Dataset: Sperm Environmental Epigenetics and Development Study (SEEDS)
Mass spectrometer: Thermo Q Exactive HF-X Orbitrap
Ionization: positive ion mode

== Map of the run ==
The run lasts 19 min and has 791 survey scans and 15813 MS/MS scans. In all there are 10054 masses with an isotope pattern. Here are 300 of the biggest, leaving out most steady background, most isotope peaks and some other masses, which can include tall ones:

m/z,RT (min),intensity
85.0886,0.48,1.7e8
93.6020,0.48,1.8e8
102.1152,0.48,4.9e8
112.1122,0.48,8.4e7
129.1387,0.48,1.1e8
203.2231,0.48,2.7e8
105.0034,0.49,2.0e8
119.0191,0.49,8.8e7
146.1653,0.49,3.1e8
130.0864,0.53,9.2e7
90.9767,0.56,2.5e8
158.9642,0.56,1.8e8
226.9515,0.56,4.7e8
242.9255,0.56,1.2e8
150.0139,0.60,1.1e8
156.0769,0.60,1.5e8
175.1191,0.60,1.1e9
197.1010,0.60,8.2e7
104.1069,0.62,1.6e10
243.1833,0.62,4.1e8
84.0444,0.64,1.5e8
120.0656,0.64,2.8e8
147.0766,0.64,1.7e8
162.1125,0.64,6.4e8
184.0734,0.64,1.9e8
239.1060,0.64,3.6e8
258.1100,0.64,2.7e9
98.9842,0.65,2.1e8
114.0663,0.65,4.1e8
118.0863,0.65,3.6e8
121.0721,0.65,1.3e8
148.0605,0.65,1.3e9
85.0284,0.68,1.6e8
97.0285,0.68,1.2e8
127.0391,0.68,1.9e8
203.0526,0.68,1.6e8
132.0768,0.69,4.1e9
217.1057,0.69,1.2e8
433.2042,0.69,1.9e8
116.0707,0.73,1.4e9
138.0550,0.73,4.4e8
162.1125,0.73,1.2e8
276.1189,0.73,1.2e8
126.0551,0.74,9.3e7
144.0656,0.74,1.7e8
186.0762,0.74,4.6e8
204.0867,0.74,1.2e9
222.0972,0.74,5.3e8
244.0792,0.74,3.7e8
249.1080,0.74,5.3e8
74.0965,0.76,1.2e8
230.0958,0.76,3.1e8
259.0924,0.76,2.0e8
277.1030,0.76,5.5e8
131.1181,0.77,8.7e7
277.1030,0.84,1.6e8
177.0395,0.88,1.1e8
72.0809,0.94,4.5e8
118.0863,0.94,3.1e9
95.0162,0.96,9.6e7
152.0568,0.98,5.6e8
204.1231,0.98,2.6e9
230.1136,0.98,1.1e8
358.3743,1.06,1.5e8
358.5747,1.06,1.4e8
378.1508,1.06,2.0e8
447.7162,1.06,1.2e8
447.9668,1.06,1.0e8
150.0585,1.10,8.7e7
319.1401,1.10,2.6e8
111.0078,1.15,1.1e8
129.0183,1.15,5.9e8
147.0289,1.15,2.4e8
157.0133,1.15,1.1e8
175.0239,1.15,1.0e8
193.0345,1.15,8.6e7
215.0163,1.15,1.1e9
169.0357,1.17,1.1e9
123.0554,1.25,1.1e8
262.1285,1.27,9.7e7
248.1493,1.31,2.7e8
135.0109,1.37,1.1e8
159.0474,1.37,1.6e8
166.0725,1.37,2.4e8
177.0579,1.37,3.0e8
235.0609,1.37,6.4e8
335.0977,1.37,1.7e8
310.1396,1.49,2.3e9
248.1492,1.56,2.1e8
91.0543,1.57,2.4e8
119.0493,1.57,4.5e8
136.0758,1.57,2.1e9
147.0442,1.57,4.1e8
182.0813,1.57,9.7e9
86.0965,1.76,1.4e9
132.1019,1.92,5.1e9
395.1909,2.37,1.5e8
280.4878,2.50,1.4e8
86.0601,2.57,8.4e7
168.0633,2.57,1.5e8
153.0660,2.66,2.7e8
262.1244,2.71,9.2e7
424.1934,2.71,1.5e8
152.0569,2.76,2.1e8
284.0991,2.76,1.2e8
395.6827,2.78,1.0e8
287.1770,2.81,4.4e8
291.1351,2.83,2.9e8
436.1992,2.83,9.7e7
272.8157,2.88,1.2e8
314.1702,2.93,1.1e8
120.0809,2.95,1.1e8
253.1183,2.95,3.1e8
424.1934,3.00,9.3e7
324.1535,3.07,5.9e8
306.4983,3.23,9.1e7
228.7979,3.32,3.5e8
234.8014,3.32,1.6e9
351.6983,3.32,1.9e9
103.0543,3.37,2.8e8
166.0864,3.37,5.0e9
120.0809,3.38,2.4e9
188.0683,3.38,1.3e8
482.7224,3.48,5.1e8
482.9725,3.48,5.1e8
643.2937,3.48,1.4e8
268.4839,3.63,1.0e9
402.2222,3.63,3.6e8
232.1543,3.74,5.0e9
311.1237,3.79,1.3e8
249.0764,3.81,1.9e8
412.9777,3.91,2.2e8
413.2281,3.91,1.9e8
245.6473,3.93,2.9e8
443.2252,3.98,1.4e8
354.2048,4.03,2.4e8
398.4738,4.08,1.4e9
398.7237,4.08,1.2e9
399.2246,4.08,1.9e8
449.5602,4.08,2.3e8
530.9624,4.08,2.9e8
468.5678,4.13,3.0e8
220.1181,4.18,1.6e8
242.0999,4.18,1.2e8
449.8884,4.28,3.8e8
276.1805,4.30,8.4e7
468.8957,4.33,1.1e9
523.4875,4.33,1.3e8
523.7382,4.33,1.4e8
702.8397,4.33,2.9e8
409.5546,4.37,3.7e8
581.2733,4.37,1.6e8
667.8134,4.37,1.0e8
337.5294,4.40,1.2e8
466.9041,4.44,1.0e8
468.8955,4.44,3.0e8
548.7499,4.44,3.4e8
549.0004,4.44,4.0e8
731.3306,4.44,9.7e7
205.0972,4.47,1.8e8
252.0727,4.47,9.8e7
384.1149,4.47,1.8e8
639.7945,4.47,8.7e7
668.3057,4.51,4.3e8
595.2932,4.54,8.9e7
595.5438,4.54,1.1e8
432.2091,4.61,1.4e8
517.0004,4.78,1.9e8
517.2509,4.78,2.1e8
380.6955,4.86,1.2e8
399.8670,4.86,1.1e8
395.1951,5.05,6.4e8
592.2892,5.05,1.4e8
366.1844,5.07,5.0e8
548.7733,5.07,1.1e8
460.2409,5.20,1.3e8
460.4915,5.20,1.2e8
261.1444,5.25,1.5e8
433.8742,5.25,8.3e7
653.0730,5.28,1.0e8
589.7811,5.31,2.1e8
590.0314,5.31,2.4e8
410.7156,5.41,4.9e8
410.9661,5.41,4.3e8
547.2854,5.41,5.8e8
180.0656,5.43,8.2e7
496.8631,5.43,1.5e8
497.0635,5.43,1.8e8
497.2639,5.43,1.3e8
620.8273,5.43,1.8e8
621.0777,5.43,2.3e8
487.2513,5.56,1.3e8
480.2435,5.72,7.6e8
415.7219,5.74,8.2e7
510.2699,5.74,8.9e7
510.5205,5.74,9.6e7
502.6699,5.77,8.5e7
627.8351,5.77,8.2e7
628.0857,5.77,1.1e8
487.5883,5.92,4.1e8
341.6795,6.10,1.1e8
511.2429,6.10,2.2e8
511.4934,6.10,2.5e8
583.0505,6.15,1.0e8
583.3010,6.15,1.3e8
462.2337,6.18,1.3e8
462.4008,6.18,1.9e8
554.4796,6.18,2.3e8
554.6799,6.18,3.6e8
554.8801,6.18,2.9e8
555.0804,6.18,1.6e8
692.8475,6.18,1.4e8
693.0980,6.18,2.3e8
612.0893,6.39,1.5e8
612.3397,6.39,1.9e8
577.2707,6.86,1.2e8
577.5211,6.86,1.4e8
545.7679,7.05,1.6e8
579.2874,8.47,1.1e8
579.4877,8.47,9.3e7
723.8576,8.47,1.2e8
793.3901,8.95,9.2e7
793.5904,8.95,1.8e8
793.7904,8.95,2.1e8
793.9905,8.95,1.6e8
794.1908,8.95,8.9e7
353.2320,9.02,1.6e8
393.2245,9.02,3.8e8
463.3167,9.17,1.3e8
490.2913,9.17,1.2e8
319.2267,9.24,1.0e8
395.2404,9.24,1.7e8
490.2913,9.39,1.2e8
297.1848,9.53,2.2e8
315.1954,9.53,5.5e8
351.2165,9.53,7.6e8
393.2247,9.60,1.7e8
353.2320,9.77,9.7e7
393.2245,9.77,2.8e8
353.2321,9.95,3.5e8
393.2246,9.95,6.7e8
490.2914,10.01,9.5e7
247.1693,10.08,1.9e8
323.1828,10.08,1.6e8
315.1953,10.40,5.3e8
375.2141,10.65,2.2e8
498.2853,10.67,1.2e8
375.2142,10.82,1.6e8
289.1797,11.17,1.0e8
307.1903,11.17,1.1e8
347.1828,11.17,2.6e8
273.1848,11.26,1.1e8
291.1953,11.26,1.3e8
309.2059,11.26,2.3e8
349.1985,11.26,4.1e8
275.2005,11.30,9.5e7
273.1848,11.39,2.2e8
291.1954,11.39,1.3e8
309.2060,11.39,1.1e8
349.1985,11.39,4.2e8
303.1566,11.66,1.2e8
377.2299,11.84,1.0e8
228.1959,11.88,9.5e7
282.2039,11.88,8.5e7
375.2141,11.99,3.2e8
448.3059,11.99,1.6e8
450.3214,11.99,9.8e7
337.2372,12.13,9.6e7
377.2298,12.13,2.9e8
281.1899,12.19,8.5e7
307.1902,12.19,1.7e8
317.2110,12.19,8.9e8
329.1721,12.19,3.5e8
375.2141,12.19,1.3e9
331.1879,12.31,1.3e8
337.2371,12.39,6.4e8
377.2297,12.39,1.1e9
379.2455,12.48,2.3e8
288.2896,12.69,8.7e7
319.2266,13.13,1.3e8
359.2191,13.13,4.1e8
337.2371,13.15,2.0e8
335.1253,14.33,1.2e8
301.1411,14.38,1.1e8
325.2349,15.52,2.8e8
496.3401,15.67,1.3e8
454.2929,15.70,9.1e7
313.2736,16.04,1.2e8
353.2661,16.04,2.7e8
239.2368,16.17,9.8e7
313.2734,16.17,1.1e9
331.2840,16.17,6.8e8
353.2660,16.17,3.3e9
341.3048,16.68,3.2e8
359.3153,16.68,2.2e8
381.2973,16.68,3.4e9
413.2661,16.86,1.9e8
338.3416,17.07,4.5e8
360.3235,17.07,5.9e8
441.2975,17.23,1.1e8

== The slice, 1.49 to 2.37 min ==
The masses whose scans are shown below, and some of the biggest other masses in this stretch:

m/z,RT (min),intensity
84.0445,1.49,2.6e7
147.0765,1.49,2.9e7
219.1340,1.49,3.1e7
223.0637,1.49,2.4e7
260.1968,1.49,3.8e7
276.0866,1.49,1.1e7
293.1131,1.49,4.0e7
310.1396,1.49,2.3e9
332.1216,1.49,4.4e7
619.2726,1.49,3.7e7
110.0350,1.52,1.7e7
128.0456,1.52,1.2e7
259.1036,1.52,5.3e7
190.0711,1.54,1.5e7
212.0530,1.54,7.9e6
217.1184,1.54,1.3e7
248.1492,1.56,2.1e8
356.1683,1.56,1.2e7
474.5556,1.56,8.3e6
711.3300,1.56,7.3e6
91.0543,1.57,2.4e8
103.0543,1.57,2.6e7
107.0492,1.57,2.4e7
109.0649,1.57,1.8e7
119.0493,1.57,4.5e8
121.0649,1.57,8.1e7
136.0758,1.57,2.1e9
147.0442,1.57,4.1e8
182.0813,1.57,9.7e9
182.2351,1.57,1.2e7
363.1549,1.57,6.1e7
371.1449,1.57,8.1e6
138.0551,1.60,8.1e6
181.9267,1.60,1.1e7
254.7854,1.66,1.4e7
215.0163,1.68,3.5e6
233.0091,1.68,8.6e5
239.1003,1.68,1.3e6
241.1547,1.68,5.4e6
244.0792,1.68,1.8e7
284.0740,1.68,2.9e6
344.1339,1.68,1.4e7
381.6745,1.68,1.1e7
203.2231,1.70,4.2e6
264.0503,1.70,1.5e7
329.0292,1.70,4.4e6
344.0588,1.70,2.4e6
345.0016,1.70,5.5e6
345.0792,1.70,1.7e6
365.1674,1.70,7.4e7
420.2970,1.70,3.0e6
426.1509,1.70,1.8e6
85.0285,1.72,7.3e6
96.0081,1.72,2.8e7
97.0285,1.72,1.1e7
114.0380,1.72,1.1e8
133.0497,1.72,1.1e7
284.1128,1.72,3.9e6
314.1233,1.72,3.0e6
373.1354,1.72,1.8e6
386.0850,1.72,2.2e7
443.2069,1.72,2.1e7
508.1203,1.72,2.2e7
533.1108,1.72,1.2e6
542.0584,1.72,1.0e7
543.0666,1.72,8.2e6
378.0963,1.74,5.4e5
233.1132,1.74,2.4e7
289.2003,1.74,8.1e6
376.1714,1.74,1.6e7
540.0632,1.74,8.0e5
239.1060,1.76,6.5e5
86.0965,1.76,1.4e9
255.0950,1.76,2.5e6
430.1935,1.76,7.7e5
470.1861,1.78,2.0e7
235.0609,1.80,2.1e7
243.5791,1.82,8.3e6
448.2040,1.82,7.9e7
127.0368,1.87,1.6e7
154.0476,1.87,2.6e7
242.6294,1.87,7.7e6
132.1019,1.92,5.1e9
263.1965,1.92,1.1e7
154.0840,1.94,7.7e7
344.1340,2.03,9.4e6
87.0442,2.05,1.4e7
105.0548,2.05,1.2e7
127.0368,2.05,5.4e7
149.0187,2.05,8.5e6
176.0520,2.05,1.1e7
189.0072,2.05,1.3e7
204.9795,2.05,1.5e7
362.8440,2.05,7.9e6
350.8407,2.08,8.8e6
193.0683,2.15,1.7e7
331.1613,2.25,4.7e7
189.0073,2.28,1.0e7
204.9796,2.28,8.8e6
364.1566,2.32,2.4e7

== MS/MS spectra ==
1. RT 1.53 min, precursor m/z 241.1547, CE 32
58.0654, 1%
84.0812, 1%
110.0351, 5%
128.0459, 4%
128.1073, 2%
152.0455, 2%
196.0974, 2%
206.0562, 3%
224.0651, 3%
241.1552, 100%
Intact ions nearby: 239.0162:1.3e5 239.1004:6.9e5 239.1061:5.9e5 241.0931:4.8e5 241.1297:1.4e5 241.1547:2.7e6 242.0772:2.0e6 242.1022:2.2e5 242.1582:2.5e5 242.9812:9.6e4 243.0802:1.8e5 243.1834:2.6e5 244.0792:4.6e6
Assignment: Best ion formula, uncertain: C12H21N2O3+. This scan alone may not settle the call.

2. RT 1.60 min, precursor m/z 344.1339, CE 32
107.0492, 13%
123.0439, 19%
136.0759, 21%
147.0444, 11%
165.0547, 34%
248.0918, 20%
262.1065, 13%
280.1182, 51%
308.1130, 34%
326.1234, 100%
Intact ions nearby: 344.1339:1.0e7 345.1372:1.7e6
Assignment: Likely formula C15H21NO8 ([M+H]+, ion C15H22NO8+). Confidence 0.96.
Peak assignments:
  326.1234 C15H20NO7+ (loss of H2O)
  308.1130 C15H18NO6+ (loss of 2 H2O)
  280.1182 C14H18NO5+ (loss of CH2O2 + H2O)
  248.0918 C13H14NO4+
  165.0547 C9H9O3+
  147.0444 C9H7O2+
  136.0759 C8H10NO+
  123.0439 C7H7O2+
  107.0492 C7H7O+
Candidates for C15H21NO8 [M+H]+, with the chance of each:
  N-(1-deoxy-fructopyranos-1-yl)-tyrosine betaine, O=C(O)C(Cc1ccc(O)cc1)NCC1(O)OCC(O)C(O)C1O 0.18
  N-Fructosyl tyrosine, O=C(O)C(Cc1ccc(O)cc1)NCC1(O)OC(CO)C(O)C1O 0.17
  O=C(O)C(Cc1ccc(O)cc1)NCC(=O)C(O)C(O)C(O)CO 0.03
  none of these 0.62

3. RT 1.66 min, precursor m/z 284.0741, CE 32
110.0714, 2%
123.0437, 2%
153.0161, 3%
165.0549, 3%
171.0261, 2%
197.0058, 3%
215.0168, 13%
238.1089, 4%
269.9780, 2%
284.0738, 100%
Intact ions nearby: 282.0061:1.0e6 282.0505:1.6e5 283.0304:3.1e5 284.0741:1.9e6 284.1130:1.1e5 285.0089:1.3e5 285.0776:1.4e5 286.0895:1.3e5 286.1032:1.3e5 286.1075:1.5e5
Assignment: Likely formula C10H15NO7 ([M+Na]+, ion C10H15NNaO7+). Confidence 0.75.
Peak assignments:
  284.0738 C10H15NNaO7+ (precursor)
  215.0168 C6H8NaO7+ (loss of C4H7N)
  197.0058 C6H6NaO6+ (loss of C4H9NO)
  171.0261 C5H8NaO5+
  165.0549 C9H9O3+
  153.0161 C5H6NaO4+
  123.0437 C7H7O2+

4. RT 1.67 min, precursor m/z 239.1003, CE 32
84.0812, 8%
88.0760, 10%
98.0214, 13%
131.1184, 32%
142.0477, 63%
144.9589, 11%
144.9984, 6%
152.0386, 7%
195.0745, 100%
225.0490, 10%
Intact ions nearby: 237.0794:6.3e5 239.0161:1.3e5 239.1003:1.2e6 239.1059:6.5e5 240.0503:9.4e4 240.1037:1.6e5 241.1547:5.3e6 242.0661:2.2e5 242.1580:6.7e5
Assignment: Fragments with one fitting formula: 131.1184 C6H15N2O+, 88.0760 C4H10NO+, 84.0812 C5H10N+. Tentative formulas, best first: C9H16N2NaO4+, score 0.23.

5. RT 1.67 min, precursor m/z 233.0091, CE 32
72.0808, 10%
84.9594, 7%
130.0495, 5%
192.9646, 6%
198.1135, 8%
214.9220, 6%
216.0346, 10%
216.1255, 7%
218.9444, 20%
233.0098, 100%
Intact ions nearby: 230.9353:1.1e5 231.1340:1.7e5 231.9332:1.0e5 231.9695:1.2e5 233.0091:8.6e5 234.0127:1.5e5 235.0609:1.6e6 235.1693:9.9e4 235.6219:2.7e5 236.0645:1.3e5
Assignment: Not annotated.

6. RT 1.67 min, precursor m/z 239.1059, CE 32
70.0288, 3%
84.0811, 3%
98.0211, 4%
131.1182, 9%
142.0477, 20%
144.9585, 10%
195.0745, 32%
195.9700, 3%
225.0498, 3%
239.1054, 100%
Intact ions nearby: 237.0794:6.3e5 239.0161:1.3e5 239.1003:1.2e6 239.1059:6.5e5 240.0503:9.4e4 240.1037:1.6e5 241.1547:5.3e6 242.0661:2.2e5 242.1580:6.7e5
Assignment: Best ion formula, uncertain: C8H19N2O4S+. The spectrum may be mixed.

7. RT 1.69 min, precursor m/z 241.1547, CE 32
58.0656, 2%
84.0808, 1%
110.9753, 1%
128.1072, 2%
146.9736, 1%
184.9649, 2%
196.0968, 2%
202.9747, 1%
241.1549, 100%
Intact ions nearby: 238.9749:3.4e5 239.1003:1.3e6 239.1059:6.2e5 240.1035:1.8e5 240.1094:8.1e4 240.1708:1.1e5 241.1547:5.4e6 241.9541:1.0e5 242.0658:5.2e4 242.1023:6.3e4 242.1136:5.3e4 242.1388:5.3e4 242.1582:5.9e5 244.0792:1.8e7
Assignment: Best ion formula, uncertain: C12H21N2O3+. Confidence 0.83.
Peak assignments:
  241.1549 C12H21N2O3+ (precursor)
  196.0968 C10H14NO3+ (loss of C2H7N)
  128.1072 C7H14NO+
  84.0808 C5H10N+
  58.0656 C3H8N+

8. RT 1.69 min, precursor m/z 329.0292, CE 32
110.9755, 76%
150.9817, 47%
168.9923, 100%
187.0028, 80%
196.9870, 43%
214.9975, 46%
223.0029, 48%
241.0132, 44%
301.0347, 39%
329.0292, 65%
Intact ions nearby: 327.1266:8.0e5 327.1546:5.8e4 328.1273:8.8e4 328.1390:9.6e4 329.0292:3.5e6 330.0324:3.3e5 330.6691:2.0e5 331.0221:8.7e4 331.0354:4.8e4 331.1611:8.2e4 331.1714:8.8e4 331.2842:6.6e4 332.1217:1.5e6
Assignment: Likely calcium adduct ion: CaC10H13N2O8+. Confidence 0.76.

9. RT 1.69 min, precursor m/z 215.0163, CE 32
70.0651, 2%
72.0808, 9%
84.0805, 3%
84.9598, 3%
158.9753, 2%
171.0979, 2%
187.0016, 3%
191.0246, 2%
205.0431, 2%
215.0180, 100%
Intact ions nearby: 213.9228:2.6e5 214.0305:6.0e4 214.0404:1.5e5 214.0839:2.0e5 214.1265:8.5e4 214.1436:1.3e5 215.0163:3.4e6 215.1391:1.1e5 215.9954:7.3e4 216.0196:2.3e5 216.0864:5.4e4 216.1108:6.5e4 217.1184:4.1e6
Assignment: Appears at about the same time as scan 3, which has this ion among its fragments, so it may be a piece formed before the scan. Without that clue: Reads as inorganic or metal-containing ion. This scan alone may not settle the call. Confidence 0.78.

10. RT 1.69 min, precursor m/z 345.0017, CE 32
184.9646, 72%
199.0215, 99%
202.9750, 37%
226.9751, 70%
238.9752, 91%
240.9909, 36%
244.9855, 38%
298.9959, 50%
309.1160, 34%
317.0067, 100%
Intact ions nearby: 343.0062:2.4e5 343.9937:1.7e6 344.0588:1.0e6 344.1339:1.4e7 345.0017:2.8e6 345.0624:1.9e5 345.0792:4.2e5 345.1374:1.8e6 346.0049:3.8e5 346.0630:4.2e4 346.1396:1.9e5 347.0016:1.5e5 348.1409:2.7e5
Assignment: Reads as inorganic or metal-containing ion. Confidence 0.80.

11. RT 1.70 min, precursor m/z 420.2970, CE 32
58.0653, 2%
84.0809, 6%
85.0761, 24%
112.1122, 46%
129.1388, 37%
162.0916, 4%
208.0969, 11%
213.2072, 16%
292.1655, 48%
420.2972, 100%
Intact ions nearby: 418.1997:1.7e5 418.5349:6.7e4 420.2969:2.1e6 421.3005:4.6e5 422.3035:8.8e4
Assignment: Tentative formulas, best first: C22H38N5O3+, score 0.69. The first would be C22H37N5O3 as [M+H]+. Under C22H38N5O3+: assigned product ions: 292.1655 C15H22N3O3+, 213.2072 C11H25N4+, 208.0969 C11H14NO3+, 162.0916 C10H12NO+, 129.1388 C7H17N2+, 112.1122 C7H14N+, 85.0761 C4H9N2+, 84.0809 C5H10N+, 58.0653 C3H8N+.

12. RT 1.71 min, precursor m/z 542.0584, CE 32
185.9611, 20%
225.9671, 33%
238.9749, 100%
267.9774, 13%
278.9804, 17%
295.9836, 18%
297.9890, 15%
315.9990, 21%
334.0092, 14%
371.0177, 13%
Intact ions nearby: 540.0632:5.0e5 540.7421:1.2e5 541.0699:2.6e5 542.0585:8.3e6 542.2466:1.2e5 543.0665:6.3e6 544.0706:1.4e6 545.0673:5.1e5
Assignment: Reads as inorganic or metal-containing ion. Confidence 0.80.

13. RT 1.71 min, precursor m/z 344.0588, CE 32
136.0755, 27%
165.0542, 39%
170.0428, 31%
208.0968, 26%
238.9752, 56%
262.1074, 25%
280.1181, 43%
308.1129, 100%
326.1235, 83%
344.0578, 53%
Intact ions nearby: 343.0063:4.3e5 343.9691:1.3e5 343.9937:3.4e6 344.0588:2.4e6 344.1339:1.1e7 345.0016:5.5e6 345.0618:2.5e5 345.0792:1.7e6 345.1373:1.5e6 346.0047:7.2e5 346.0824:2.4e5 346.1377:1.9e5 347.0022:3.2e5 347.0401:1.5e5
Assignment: Likely formula C11H15NO10 ([M+Na]+, ion C11H15NNaO10+). Much of the strong signal is not assigned to this ion. The spectrum may be mixed.

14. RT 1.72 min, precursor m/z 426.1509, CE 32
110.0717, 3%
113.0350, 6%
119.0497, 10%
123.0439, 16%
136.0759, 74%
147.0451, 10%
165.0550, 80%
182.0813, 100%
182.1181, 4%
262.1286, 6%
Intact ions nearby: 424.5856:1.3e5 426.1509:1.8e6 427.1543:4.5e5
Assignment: Tentative formulas, best first: C18H24N3O9+, score 0.90. The first would be C18H23N3O9 as [M+H]+. Under C18H24N3O9+: fragment formulas: 262.1286 C11H20NO6+, 182.1181 C10H16NO2+, 182.0813 C9H12NO3+, 165.0550 C9H9O3+, 147.0451 C9H7O2+, 136.0759 C8H10NO+, 123.0439 C7H7O2+, 119.0497 C8H7O+, 113.0350 C4H5N2O2+.

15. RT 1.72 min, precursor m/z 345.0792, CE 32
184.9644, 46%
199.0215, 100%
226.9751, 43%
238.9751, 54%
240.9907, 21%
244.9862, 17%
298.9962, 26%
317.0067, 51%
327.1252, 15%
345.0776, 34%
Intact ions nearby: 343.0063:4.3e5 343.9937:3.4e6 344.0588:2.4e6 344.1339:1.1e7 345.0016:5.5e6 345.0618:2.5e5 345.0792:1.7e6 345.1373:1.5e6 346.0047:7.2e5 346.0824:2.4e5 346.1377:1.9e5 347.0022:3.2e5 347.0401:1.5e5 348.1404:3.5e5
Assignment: Likely iron adduct ion: FeC17H21O4+. Confidence 0.76. The spectrum may be mixed.

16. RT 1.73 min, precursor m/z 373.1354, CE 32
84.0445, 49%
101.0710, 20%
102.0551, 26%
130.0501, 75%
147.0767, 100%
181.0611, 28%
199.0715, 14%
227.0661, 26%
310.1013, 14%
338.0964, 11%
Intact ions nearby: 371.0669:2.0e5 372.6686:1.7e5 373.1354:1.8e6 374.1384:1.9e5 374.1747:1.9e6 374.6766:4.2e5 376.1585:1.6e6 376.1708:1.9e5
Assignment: Likely formula C14H20N4O8 ([M+H]+, ion C14H21N4O8+). Confidence 0.87.
Peak assignments:
  227.0661 C9H11N2O5+
  199.0715 C8H11N2O4+
  181.0611 C8H9N2O3+
  147.0767 C5H11N2O3+
  130.0501 C5H8NO3+
  102.0551 C4H8NO2+
  101.0710 C4H9N2O+
  84.0445 C4H6NO+
Candidates, with the chance of each:
  NC(=O)CCC(NC(=O)C(CC(=O)O)NC(=O)C1CCC(=O)N1)C(=O)O as [M+H]+ (in silico) 0.08
  Glu-Asp-Gln, NC(=O)CCC(NC(=O)C(CC(=O)O)NC(=O)C(N)CCC(=O)O)C(=O)O as [M+H-H2O]+ 0.06
  none of these 0.86

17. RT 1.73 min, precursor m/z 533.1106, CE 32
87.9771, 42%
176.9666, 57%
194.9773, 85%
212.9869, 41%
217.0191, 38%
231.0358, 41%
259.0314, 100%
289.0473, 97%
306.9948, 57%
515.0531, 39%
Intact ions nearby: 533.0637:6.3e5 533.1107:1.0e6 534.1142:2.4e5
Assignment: Tentative formulas, best first: C13H27N4NaO15P+, score 0.16.

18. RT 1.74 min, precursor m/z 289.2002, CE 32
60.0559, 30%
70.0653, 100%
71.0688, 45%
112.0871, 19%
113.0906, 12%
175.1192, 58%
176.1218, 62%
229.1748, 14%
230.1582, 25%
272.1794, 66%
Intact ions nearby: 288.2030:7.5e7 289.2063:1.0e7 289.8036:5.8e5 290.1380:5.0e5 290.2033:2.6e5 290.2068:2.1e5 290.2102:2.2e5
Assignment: Fragments with one fitting formula: 112.0871 C5H10N3+, 70.0653 C4H8N+. The spectrum may be mixed.

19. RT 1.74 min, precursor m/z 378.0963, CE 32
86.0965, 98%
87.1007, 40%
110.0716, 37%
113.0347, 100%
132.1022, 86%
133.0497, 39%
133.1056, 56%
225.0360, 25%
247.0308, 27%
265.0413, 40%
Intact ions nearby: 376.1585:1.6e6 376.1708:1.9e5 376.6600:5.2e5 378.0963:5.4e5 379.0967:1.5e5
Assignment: Fragments with one fitting formula: 133.0497 C5H9O4+, 132.1022 C6H14NO2+, 113.0347 C4H5N2O2+, 110.0716 C5H8N3+, 86.0965 C5H12N+. Tentative formulas, best first: C13H20N3O8S+, score 0.27.

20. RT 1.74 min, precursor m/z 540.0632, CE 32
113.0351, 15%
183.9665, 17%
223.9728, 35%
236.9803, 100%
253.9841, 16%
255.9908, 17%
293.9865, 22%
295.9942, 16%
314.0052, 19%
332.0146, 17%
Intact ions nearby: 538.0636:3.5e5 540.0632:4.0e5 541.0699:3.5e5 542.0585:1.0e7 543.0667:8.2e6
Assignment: Reads as inorganic or metal-containing ion. Confidence 0.80.

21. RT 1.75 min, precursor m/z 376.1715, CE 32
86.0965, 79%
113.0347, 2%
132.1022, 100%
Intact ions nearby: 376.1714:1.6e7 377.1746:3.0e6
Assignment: Tentative formulas, best first: C15H26N3O8+, score 0.89. The first would be C15H25N3O8 as [M+H]+. Under C15H26N3O8+: fragment formulas: 132.1022 C6H14NO2+, 86.0965 C5H12N+.

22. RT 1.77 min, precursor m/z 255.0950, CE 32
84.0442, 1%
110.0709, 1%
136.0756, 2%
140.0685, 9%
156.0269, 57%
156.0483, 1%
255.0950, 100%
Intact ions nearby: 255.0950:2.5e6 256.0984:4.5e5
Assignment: Tentatively Aspartyl-Valine, CC(C)C(NC(=O)C(N)CC(=O)O)C(=O)O or a related isomer (C9H16N2O5, [M+Na]+). Confidence 0.69.
Peak assignments:
  255.0950 C9H16N2NaO5+ (precursor)
  156.0269 C4H7NNaO4+ (loss of C5H9NO)
  140.0685 C5H11NNaO2+

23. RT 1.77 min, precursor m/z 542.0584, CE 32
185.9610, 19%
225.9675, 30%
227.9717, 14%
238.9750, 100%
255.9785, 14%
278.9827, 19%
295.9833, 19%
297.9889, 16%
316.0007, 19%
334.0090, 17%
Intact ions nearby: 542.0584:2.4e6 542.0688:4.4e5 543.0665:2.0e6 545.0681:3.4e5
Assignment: Reads as inorganic or metal-containing ion. Confidence 0.80.

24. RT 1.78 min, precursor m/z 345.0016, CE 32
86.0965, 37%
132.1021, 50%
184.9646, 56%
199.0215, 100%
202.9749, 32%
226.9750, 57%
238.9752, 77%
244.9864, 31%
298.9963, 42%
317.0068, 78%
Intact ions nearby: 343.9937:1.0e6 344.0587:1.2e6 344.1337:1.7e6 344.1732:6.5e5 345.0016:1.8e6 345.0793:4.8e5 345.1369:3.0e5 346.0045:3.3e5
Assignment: Reads as inorganic or metal-containing ion. Confidence 0.80.

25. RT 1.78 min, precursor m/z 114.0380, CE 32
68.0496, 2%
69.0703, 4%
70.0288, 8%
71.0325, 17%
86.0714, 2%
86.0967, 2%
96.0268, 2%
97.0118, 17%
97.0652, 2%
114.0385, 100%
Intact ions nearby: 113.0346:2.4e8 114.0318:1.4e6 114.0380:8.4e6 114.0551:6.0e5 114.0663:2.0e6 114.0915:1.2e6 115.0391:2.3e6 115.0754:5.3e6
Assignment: The ion is C4H5N2O2+. What was isolated is the M+1 isotope of that ion.

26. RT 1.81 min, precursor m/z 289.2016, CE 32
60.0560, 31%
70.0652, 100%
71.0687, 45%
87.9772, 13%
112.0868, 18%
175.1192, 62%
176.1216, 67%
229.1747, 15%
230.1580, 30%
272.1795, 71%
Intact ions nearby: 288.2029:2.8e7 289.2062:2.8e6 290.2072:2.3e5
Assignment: Fragments with one fitting formula: 112.0868 C5H10N3+, 70.0652 C4H8N+. The spectrum may be mixed.

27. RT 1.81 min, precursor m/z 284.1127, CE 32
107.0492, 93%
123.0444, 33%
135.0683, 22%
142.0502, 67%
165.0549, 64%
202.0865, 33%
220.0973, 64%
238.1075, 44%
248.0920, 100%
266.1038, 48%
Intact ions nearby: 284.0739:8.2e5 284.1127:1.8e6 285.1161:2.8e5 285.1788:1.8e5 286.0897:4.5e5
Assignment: Likely formula C13H17NO6 ([M+H]+, ion C13H18NO6+). Confidence 0.99.
Peak assignments:
  248.0920 C13H14NO4+ (loss of 2 H2O)
  238.1075 C12H16NO4+ (loss of CH2O2)
  220.0973 C12H14NO3+ (loss of CH2O2 + H2O)
  202.0865 C12H12NO2+
  165.0549 C9H9O3+
  142.0502 C6H8NO3+
  135.0683 C8H9NO+•
  123.0444 C7H7O2+
  107.0492 C7H7O+
Candidates for C13H17NO6 [M+H]+, with the chance of each:
  CC(O)C(NC(Cc1ccc(O)cc1)C(=O)O)C(=O)O 0.09
  O=C(O)CC(O)CNC(Cc1ccc(O)cc1)C(=O)O (in silico) 0.04
  none of these 0.87

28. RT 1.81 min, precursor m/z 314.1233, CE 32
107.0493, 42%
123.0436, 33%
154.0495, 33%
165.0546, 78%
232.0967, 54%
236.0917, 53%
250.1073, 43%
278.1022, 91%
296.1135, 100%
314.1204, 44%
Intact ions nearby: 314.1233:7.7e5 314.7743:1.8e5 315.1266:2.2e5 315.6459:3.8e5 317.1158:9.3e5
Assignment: Likely formula C14H19NO7 ([M+H]+, ion C14H20NO7+). Confidence 0.99.
Peak assignments:
  314.1204 C14H20NO7+ (precursor)
  296.1135 C14H18NO6+ (loss of H2O)
  278.1022 C14H16NO5+ (loss of 2 H2O)
  250.1073 C13H16NO4+ (loss of CH2O2 + H2O)
  236.0917 C12H14NO4+ (loss of C2H6O3)
  232.0967 C13H14NO3+
  165.0546 C9H9O3+
  154.0495 C7H8NO3+
  123.0436 C7H7O2+
  107.0493 C7H7O+

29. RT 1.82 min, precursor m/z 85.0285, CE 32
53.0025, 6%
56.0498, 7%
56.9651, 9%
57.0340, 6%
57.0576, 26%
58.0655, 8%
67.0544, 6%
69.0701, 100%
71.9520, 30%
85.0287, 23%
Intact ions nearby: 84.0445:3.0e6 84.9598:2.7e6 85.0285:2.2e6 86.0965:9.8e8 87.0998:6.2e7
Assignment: The ion is C4H5O2+. Another ion of the same compound would help confirm this. Much of the strong signal is not assigned to this ion. The spectrum may be mixed.

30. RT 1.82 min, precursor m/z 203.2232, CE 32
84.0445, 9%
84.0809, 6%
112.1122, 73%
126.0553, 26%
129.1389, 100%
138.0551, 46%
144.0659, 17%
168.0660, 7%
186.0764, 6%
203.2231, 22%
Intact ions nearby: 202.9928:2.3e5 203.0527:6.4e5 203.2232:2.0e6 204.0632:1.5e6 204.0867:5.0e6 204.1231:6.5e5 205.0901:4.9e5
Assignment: [M+H]+ of C10H26N4, probably Spermine, NCCCNCCCCNCCCN. Much of the strong signal is not assigned to this ion.

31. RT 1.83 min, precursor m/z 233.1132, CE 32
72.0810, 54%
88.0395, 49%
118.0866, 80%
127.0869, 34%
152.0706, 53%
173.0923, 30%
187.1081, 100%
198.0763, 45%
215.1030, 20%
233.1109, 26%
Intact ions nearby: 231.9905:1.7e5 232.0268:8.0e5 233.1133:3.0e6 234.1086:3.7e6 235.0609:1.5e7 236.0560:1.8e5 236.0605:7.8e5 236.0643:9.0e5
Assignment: Comes out with scan 22, and together they fit one molecule, C9H16N2O5, as [M+Na]+ there and [M+H]+ here. So this ion is probably C9H17N2O5+.
Peak assignments:
  233.1109 C9H17N2O5+ (precursor)
  215.1030 C9H15N2O4+ (loss of H2O)
  198.0763 C9H12NO4+ (loss of H2O + NH3)
  187.1081 C8H15N2O3+ (loss of CH2O2)
  173.0923 C7H13N2O3+ (loss of C2H4O2)
  152.0706 C8H10NO2+
  127.0869 C6H11N2O+
  118.0866 C5H12NO2+
  88.0395 C3H6NO2+
  72.0810 C4H10N+

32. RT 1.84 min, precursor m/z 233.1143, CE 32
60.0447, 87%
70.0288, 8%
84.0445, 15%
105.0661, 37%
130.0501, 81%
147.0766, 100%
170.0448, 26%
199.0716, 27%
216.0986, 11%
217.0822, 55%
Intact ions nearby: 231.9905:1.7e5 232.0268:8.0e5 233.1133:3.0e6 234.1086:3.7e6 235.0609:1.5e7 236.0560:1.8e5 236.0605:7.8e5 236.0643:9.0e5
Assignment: Elutes with scan 22, and together they fit one molecule, C9H16N2O5, as [M+Na]+ there and [M+H]+ here. So this ion is probably C9H17N2O5+.
Peak assignments:
  217.0822 C8H13N2O5+ (loss of CH4)
  199.0716 C8H11N2O4+
  170.0448 C7H8NO4+
  147.0766 C5H11N2O3+ (loss of C4H6O2)
  130.0501 C5H8NO3+
  105.0661 C3H9N2O2+
  84.0445 C4H6NO+
  70.0288 C3H4NO+
  60.0447 C2H6NO+
Candidates for C9H16N2O5 [M+H]+, with the chance of each:
  Aspartyl-Valine, CC(C)C(NC(=O)C(N)CC(=O)O)C(=O)O 0.14
  none of these 0.86

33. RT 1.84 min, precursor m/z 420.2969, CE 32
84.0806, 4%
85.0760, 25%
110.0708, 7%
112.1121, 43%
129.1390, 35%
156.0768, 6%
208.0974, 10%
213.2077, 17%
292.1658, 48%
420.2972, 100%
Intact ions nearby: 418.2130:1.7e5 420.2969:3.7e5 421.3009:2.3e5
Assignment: Fragments with one fitting formula: 156.0768 C6H10N3O2+, 129.1390 C7H17N2+, 112.1121 C7H14N+, 110.0708 C5H8N3+, 85.0760 C4H9N2+, 84.0806 C5H10N+.

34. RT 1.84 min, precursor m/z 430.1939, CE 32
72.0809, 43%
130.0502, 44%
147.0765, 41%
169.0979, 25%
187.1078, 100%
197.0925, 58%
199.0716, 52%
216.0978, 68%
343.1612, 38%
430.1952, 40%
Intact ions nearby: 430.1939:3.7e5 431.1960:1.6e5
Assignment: Best ion formula, uncertain: C17H28N5O8+. Confidence 0.71.
Peak assignments:
  430.1952 C17H28N5O8+ (precursor)
  343.1612 C14H23N4O6+ (loss of C3H5NO2)
  216.0978 C8H14N3O4+
  199.0716 C8H11N2O4+
  197.0925 C9H13N2O3+
  187.1078 C8H15N2O3+
  169.0979 C8H13N2O2+
  147.0765 C5H11N2O3+
  130.0502 C5H8NO3+
  72.0809 C4H10N+
Candidates for C17H27N5O8 [M+H]+, with the chance of each:
  C=C(NC(=O)C(NC(=O)C(N)CC(=O)O)C(C)C)C(=O)NC(CCC(N)=O)C(=O)O (in silico) 0.11
  none of these 0.89

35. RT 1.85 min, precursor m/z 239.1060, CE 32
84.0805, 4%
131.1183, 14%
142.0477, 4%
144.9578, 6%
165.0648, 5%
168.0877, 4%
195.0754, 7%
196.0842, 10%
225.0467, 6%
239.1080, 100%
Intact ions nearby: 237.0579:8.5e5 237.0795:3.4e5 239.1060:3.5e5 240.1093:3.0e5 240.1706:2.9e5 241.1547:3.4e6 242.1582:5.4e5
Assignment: Fragments with one fitting formula: 131.1183 C6H15N2O+, 84.0805 C5H10N+.

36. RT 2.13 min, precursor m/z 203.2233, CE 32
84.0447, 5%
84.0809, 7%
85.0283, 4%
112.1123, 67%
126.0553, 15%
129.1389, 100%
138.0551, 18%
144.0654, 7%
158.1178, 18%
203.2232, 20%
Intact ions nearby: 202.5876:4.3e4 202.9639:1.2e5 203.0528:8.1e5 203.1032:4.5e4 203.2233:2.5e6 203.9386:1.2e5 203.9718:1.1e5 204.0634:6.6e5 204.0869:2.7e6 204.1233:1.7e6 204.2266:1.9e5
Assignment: [M+H]+ of C10H26N4, probably Spermine, NCCCNCCCCNCCCN.

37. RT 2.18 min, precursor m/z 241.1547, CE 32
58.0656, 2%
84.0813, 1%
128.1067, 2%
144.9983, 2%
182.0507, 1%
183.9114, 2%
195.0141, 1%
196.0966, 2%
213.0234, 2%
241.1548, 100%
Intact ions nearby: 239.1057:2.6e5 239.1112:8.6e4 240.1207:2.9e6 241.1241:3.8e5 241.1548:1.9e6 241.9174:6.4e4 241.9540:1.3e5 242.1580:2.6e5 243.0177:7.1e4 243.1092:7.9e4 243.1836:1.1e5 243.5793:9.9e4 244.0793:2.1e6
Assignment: Best ion formula, uncertain: C12H21N2O3+.

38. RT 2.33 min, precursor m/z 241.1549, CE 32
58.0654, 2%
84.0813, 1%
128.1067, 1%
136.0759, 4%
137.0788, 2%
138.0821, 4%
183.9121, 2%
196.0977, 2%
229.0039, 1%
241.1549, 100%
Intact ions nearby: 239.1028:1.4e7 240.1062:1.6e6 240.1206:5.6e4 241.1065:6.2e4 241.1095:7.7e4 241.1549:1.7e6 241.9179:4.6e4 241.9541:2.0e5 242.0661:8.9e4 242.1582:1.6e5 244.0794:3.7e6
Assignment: Best ion formula, uncertain: C12H21N2O3+. Confidence 0.52.
Peak assignments:
  241.1549 C12H21N2O3+ (precursor)
  196.0977 C10H14NO3+ (loss of C2H7N)
  136.0759 C8H10NO+
  128.1067 C7H14NO+
  84.0813 C5H10N+
  58.0654 C3H8N+

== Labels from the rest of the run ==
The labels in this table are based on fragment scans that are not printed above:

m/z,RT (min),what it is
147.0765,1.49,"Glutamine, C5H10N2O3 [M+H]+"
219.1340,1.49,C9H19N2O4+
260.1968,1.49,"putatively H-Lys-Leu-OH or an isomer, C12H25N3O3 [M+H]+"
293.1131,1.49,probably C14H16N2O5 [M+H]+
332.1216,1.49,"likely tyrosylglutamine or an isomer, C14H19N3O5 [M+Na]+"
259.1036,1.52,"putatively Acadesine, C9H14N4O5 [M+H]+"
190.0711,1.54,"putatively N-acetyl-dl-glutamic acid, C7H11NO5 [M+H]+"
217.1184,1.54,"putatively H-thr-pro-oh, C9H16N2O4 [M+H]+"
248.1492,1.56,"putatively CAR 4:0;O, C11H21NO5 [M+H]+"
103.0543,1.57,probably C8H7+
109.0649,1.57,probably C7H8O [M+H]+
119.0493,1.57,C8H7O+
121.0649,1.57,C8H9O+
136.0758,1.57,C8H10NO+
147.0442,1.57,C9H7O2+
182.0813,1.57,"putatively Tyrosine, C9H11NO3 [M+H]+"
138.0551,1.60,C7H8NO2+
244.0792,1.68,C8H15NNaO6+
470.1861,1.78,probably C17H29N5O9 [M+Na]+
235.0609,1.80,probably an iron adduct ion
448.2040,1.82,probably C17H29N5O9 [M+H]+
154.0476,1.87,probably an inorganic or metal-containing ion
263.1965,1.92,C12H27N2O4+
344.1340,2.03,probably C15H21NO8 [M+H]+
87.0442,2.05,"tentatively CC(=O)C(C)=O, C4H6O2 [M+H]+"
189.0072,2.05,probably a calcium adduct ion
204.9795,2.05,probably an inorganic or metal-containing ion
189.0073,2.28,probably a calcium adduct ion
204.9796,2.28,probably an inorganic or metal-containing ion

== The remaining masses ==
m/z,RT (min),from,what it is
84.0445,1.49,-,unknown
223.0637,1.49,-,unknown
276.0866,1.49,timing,probably [M+H-NH3]+ of the molecule that gives 293.1131 (C14H16N2O5)
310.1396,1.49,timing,probably [M+H]+ of the molecule that gives 332.1216 (likely tyrosylglutamine or an isomer)
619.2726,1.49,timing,probably [2M+H]+ of the molecule that gives 332.1216 (likely tyrosylglutamine or an isomer)
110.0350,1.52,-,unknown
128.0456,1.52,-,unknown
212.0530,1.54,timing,probably [M+Na]+ of the molecule that gives 190.0711 (putatively N-acetyl-dl-glutamic acid)
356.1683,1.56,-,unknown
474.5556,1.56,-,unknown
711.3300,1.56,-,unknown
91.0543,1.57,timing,probably [M+H-H2O]+ of the molecule that gives 109.0649 (C7H8O)
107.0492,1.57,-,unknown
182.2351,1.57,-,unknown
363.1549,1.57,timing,probably [2M+H]+ of the molecule that gives 182.0813 (putatively Tyrosine)
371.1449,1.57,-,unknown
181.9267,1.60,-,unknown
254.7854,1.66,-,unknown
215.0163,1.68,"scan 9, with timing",probably an in-source fragment of the molecule that gives 284.0740 (C10H15NO7)
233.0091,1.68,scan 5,unknown
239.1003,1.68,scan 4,unknown
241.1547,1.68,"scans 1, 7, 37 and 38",tentatively C12H21N2O3+
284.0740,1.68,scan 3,probably C10H15NO7 [M+Na]+
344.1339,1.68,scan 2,probably C15H21NO8 [M+H]+
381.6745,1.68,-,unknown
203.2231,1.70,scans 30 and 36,"likely Spermine, C10H26N4 [M+H]+ (the spectrum may be mixed)"
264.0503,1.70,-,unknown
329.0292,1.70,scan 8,probably a calcium adduct ion
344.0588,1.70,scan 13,probably C11H15NO10 [M+Na]+ (the spectrum may be mixed)
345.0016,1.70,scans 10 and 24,probably an inorganic or metal-containing ion
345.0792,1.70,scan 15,probably an iron adduct ion
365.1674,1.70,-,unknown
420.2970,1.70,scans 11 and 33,unknown
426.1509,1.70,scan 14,unknown
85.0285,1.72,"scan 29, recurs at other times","probably C4H5O2+ (the spectrum may be mixed) (perhaps background, or a peak's tail)"
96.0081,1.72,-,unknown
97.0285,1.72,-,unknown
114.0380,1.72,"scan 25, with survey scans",probably an isotope peak of 113.0346
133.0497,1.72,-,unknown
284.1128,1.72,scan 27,probably C13H17NO6 [M+H]+
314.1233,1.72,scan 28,probably C14H19NO7 [M+H]+
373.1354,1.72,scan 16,probably C14H20N4O8 [M+H]+
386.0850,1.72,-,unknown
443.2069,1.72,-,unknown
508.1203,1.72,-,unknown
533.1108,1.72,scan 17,unknown
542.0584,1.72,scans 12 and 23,probably an inorganic or metal-containing ion
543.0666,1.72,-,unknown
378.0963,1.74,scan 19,unknown
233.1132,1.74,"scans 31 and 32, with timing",probably [M+H]+ of the molecule that gives 255.0950 (tentatively Aspartyl-Valine or an isomer)
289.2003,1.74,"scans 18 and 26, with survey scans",probably an isotope peak of 288.2029
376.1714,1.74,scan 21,unknown
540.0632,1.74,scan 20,probably an inorganic or metal-containing ion
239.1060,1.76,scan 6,tentatively C8H19N2O4S+ (the spectrum may be mixed)
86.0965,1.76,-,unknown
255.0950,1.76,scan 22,"tentatively Aspartyl-Valine or an isomer, C9H16N2O5 [M+Na]+"
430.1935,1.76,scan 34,tentatively C17H28N5O8+
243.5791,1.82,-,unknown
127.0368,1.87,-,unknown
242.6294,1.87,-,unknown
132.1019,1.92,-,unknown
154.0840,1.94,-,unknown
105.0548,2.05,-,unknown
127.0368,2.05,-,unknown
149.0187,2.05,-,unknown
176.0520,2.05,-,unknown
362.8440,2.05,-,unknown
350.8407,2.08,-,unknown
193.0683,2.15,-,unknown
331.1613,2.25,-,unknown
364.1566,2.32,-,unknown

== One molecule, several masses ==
- At 1.49 min, 3 masses probably come from one molecule, likely tyrosylglutamine or an isomer (C14H19N3O5): 332.1216 [M+Na]+, 310.1396 [M+H]+ and 619.2726 [2M+H]+.
- At 1.49 min, 2 masses probably come from one molecule, C14H16N2O5: 293.1131 [M+H]+ and 276.0866 [M+H-NH3]+.
- At 1.54 min, 2 masses probably come from one molecule, putatively N-acetyl-dl-glutamic acid (C7H11NO5): 190.0711 [M+H]+ and 212.0530 [M+Na]+.
- At 1.57 min, 2 masses probably come from one molecule, putatively Tyrosine (C9H11NO3): 182.0813 [M+H]+ and 363.1549 [2M+H]+.
- At 1.57 min, 2 masses probably come from one molecule, C7H8O: 109.0649 [M+H]+ and 91.0543 [M+H-H2O]+.
- At 1.68 min, 2 masses probably come from one molecule, C10H15NO7: 284.0740 [M+Na]+ and 215.0163 fragment.
- At 1.76 min, 2 masses probably come from one molecule, tentatively Aspartyl-Valine or an isomer (C9H16N2O5): 255.0950 [M+Na]+ and 233.1132 [M+H]+.